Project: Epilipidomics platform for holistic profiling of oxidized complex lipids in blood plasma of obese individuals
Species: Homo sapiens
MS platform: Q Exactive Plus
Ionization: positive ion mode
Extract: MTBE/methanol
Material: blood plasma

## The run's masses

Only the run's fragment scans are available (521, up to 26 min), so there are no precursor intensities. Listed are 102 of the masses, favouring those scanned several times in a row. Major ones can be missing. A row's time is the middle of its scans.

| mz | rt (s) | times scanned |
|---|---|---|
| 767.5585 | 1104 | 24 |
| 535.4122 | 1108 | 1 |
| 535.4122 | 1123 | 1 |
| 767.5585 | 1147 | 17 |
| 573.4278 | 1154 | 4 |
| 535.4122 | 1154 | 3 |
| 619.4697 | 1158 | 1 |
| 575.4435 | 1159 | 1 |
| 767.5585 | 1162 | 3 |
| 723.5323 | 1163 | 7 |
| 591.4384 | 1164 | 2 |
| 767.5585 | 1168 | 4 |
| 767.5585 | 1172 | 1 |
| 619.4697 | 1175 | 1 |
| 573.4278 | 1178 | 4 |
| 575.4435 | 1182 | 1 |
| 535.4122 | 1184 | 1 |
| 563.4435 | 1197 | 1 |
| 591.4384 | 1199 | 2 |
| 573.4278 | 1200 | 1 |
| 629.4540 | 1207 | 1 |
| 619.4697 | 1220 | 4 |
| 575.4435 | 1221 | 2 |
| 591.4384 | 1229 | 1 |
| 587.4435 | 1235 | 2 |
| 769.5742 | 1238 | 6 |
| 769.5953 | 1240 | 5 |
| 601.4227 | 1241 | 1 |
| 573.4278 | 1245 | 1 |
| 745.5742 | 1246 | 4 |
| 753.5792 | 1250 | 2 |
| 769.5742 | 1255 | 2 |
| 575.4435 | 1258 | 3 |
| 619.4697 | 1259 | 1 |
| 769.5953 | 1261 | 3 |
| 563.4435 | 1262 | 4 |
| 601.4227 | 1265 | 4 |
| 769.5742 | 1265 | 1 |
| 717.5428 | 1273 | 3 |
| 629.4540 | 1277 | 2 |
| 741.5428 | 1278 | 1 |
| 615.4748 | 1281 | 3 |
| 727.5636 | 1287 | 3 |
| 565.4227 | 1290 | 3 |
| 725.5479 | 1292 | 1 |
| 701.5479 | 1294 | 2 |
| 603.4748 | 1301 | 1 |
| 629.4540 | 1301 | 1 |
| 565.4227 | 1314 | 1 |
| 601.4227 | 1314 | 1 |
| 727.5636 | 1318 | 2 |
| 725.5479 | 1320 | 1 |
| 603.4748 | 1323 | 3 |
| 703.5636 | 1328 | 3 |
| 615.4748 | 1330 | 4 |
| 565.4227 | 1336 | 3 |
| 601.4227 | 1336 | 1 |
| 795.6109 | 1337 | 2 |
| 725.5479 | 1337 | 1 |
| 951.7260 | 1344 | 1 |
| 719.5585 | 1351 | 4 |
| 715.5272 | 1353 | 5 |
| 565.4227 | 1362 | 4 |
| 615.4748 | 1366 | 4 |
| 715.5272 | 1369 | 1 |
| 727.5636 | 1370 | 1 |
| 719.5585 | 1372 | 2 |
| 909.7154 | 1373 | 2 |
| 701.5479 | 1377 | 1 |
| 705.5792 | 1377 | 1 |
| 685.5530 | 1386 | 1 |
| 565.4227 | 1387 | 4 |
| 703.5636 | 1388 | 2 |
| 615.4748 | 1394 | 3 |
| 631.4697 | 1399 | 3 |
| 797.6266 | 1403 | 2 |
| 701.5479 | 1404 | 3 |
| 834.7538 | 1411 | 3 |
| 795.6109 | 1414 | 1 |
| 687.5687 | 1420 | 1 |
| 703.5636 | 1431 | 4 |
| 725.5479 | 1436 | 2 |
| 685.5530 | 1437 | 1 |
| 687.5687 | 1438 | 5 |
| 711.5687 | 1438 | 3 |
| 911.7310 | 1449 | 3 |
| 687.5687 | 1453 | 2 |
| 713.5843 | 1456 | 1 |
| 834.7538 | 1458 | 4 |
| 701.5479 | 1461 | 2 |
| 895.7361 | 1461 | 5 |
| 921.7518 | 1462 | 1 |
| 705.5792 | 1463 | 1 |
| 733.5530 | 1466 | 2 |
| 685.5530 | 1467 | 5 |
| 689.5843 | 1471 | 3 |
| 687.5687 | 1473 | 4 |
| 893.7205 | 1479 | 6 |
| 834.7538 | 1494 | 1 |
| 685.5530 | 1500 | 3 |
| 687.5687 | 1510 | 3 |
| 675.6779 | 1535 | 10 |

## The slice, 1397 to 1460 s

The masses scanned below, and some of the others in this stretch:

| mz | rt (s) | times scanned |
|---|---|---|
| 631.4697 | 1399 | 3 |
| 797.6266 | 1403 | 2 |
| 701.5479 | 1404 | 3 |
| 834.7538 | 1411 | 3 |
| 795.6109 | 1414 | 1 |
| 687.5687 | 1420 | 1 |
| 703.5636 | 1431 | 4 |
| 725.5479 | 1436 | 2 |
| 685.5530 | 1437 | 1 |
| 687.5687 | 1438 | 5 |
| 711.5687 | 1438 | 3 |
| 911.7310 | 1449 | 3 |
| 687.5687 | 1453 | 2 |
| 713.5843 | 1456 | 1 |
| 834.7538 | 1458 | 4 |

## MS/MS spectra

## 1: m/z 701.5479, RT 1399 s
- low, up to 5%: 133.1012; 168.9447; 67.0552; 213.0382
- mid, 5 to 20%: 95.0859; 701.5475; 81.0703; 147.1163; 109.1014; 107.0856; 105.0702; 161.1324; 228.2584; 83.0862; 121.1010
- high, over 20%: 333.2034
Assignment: Tentative composition C45H74NaO4+.

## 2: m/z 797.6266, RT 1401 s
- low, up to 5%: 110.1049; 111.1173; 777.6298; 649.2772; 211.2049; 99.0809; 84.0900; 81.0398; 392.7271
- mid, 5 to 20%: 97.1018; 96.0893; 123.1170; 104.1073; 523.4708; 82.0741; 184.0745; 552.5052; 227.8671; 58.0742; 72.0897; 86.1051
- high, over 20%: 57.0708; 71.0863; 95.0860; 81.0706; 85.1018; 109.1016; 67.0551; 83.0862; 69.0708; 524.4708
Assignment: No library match. No formula scored well. By mass alone: 123.1170 C9H15+, 109.1016 C8H13+, 104.1073 C5H14NO+, 97.1018 C7H13+, 95.0860 C7H11+, 85.1018 C6H13+, 83.0862 C6H11+, 81.0706 C6H9+, 71.0863 C5H11+.

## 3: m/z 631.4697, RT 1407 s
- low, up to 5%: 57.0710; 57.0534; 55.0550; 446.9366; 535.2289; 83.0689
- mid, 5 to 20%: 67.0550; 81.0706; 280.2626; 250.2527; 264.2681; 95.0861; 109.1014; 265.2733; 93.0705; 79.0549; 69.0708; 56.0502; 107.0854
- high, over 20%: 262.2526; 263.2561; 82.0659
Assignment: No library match. No formula scored well. By mass alone: 109.1014 C8H13+, 95.0861 C7H11+, 93.0705 C7H9+, 82.0659 C5H8N+, 81.0706 C6H9+, 79.0549 C6H7+, 67.0550 C5H7+.

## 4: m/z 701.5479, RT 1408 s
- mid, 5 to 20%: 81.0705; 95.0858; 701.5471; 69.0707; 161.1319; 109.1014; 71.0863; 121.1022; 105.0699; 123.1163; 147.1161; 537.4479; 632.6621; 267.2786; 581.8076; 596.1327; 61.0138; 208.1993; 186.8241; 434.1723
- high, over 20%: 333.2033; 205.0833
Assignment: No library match. No formula scored well. By mass alone: 109.1014 C8H13+, 105.0699 C8H9+, 95.0858 C7H11+, 81.0705 C6H9+.

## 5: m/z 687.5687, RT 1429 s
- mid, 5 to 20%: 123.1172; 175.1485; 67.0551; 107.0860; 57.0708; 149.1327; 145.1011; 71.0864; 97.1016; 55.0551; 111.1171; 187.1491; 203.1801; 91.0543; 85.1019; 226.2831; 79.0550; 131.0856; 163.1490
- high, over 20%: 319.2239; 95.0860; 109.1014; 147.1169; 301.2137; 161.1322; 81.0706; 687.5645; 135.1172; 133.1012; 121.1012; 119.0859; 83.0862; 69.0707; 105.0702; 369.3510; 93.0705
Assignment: Tentative composition C45H76NaO3+. This scan alone may not settle the call. Estimated probability 0.75.
Peak assignments:
687.5645 precursor
203.1801 C15H23+
187.1491 C14H19+
175.1485 C13H19+
163.1490 C12H19+
161.1322 C12H17+
149.1327 C11H17+
147.1169 C11H15+
145.1011 C11H13+
135.1172 C10H15+
133.1012 C10H13+
131.0856 C10H11+
123.1172 C9H15+
121.1012 C9H13+
119.0859 C9H11+
111.1171 C8H15+
109.1014 C8H13+
107.0860 C8H11+
105.0702 C8H9+
97.1016 C7H13+
95.0860 C7H11+
93.0705 C7H9+
91.0543 C7H7+
85.1019 C6H13+
83.0862 C6H11+
81.0706 C6H9+
79.0550 C6H7+
71.0864 C5H11+
69.0707 C5H9+
67.0551 C5H7+
57.0708 C4H9+
55.0551 C4H7+

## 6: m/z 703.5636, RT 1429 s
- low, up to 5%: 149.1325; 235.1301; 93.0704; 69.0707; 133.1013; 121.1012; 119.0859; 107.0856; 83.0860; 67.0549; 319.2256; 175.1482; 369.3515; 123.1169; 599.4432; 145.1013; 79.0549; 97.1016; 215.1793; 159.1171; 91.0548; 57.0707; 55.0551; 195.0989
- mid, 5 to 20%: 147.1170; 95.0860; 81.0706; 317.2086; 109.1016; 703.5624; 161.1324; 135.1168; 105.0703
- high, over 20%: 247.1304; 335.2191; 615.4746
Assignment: Tentative composition C45H76NaO4+.

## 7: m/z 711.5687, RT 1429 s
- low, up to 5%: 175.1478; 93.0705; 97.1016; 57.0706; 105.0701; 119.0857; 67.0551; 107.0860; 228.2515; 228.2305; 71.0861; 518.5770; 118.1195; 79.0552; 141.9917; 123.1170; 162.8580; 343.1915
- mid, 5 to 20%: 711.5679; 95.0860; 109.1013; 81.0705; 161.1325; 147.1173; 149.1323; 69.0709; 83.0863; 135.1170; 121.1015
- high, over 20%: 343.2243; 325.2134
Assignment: Tentative composition C47H76NaO3+.

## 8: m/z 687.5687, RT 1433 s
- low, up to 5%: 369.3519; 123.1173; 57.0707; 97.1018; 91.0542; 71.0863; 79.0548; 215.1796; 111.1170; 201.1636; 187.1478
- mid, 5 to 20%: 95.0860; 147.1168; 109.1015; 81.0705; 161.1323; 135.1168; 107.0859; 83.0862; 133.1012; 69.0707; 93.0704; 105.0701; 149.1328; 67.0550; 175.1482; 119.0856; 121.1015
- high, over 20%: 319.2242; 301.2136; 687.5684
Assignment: Tentative composition C45H76NaO3+.

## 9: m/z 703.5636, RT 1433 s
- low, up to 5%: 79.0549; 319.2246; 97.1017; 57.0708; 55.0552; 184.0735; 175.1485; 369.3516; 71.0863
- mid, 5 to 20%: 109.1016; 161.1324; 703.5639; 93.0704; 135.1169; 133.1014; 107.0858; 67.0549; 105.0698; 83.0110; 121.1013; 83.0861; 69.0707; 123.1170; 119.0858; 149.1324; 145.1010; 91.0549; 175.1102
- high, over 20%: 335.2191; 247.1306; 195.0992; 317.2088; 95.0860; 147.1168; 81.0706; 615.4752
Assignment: Tentative composition C45H76NaO4+. Estimated probability 0.71.
Peak assignments:
703.5639 precursor
247.1306 C13H20NaO3+
195.0992 C9H16NaO3+
175.1485 C13H19+
175.1102 C10H16NaO+
161.1324 C12H17+
149.1324 C11H17+
147.1168 C11H15+
145.1010 C11H13+
135.1169 C10H15+
133.1014 C10H13+
123.1170 C9H15+
121.1013 C9H13+
119.0858 C9H11+
109.1016 C8H13+
107.0858 C8H11+
105.0698 C8H9+
97.1017 C7H13+
95.0860 C7H11+
93.0704 C7H9+
91.0549 C7H7+
83.0861 C6H11+
83.0110 C2H4NaO2+
81.0706 C6H9+
79.0549 C6H7+
69.0707 C5H9+
67.0549 C5H7+
57.0708 C4H9+
55.0552 C4H7+

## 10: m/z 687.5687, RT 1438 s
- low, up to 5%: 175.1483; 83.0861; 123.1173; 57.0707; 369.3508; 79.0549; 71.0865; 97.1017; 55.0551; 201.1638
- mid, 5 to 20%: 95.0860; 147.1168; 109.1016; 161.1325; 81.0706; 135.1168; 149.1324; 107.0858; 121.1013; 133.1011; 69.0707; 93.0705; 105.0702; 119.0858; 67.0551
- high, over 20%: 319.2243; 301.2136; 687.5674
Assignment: Tentative composition C45H76NaO3+.

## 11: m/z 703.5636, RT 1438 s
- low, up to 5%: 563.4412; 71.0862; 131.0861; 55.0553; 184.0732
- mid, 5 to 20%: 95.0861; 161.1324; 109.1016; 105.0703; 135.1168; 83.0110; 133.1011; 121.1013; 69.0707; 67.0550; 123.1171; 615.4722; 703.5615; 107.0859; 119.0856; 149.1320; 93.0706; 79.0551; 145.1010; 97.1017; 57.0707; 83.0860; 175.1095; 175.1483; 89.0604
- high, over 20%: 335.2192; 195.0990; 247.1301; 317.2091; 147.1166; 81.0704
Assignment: Tentative composition C45H76NaO4+. Estimated probability 0.71.
Peak assignments:
703.5615 precursor
317.2091 C18H30NaO3+
195.0990 C9H16NaO3+
175.1483 C13H19+
175.1095 C10H16NaO+
161.1324 C12H17+
147.1166 C11H15+
145.1010 C11H13+
135.1168 C10H15+
133.1011 C10H13+
131.0861 C10H11+
123.1171 C9H15+
121.1013 C9H13+
119.0856 C9H11+
109.1016 C8H13+
107.0859 C8H11+
105.0703 C8H9+
97.1017 C7H13+
95.0861 C7H11+
93.0706 C7H9+
83.0860 C6H11+
83.0110 C2H4NaO2+
81.0704 C6H9+
79.0551 C6H7+
71.0862 C5H11+
69.0707 C5H9+
67.0550 C5H7+
57.0707 C4H9+
55.0553 C4H7+

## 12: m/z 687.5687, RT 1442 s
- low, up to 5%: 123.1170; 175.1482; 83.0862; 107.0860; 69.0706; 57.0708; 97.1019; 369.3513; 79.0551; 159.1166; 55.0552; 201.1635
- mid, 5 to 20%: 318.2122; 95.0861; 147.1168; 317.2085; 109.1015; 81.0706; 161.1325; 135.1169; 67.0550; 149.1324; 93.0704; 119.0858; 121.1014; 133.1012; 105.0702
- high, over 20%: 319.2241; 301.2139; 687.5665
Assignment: C45H76NaO3+; most likely C45H76O3 as [M+Na]+. No structure assigned.

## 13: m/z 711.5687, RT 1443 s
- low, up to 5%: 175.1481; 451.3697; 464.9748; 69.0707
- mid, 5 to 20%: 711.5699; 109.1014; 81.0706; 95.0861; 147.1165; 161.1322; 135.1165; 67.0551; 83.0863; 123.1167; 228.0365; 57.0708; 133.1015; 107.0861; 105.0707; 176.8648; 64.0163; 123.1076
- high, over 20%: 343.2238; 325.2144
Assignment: Tentative composition C47H76NaO3+. Estimated probability 0.56.
Peak assignments:
711.5699 precursor
325.2144 C20H30NaO2+
175.1481 C13H19+
161.1322 C12H17+
147.1165 C11H15+
135.1165 C10H15+
133.1015 C10H13+
123.1167 C9H15+
109.1014 C8H13+
107.0861 C8H11+
105.0707 C8H9+
95.0861 C7H11+
83.0863 C6H11+
81.0706 C6H9+
69.0707 C5H9+
67.0551 C5H7+
57.0708 C4H9+

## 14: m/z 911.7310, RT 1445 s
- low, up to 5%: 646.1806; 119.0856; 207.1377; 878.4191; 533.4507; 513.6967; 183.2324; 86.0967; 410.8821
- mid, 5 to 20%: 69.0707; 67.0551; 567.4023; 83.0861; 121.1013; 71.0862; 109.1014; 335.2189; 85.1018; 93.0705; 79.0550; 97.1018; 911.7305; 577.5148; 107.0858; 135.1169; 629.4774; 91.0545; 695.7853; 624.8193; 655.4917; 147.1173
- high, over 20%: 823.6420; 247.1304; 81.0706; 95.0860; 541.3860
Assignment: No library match. No formula scored well. By mass alone: 147.1173 C11H15+, 121.1013 C9H13+, 109.1014 C8H13+, 107.0858 C8H11+, 97.1018 C7H13+, 95.0860 C7H11+, 93.0705 C7H9+, 91.0545 C7H7+, 85.1018 C6H13+, 83.0861 C6H11+, 81.0706 C6H9+, 79.0550 C6H7+, 71.0862 C5H11+.

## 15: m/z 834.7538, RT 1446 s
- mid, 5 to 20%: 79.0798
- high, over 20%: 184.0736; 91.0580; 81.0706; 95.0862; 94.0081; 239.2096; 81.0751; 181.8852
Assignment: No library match. No formula scored well. By mass alone: 95.0862 C7H11+, 81.0706 C6H9+.

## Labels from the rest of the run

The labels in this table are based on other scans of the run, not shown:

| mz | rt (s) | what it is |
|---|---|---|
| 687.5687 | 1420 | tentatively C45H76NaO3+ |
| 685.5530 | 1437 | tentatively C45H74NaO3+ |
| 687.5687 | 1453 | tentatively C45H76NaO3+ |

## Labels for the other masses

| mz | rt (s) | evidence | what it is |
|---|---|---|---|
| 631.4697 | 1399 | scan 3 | unlabelled |
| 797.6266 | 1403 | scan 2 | unlabelled |
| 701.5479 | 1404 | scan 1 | tentatively C45H74NaO4+ |
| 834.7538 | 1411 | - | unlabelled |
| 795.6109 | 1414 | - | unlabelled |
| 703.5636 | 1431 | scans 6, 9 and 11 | tentatively C45H76NaO4+ |
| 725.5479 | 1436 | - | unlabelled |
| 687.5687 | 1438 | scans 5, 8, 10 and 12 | probably C45H76O3 [M+Na]+ |
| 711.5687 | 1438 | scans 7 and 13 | tentatively C47H76NaO3+ |
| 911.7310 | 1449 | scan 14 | unlabelled |
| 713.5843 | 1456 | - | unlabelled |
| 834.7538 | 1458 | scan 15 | unlabelled |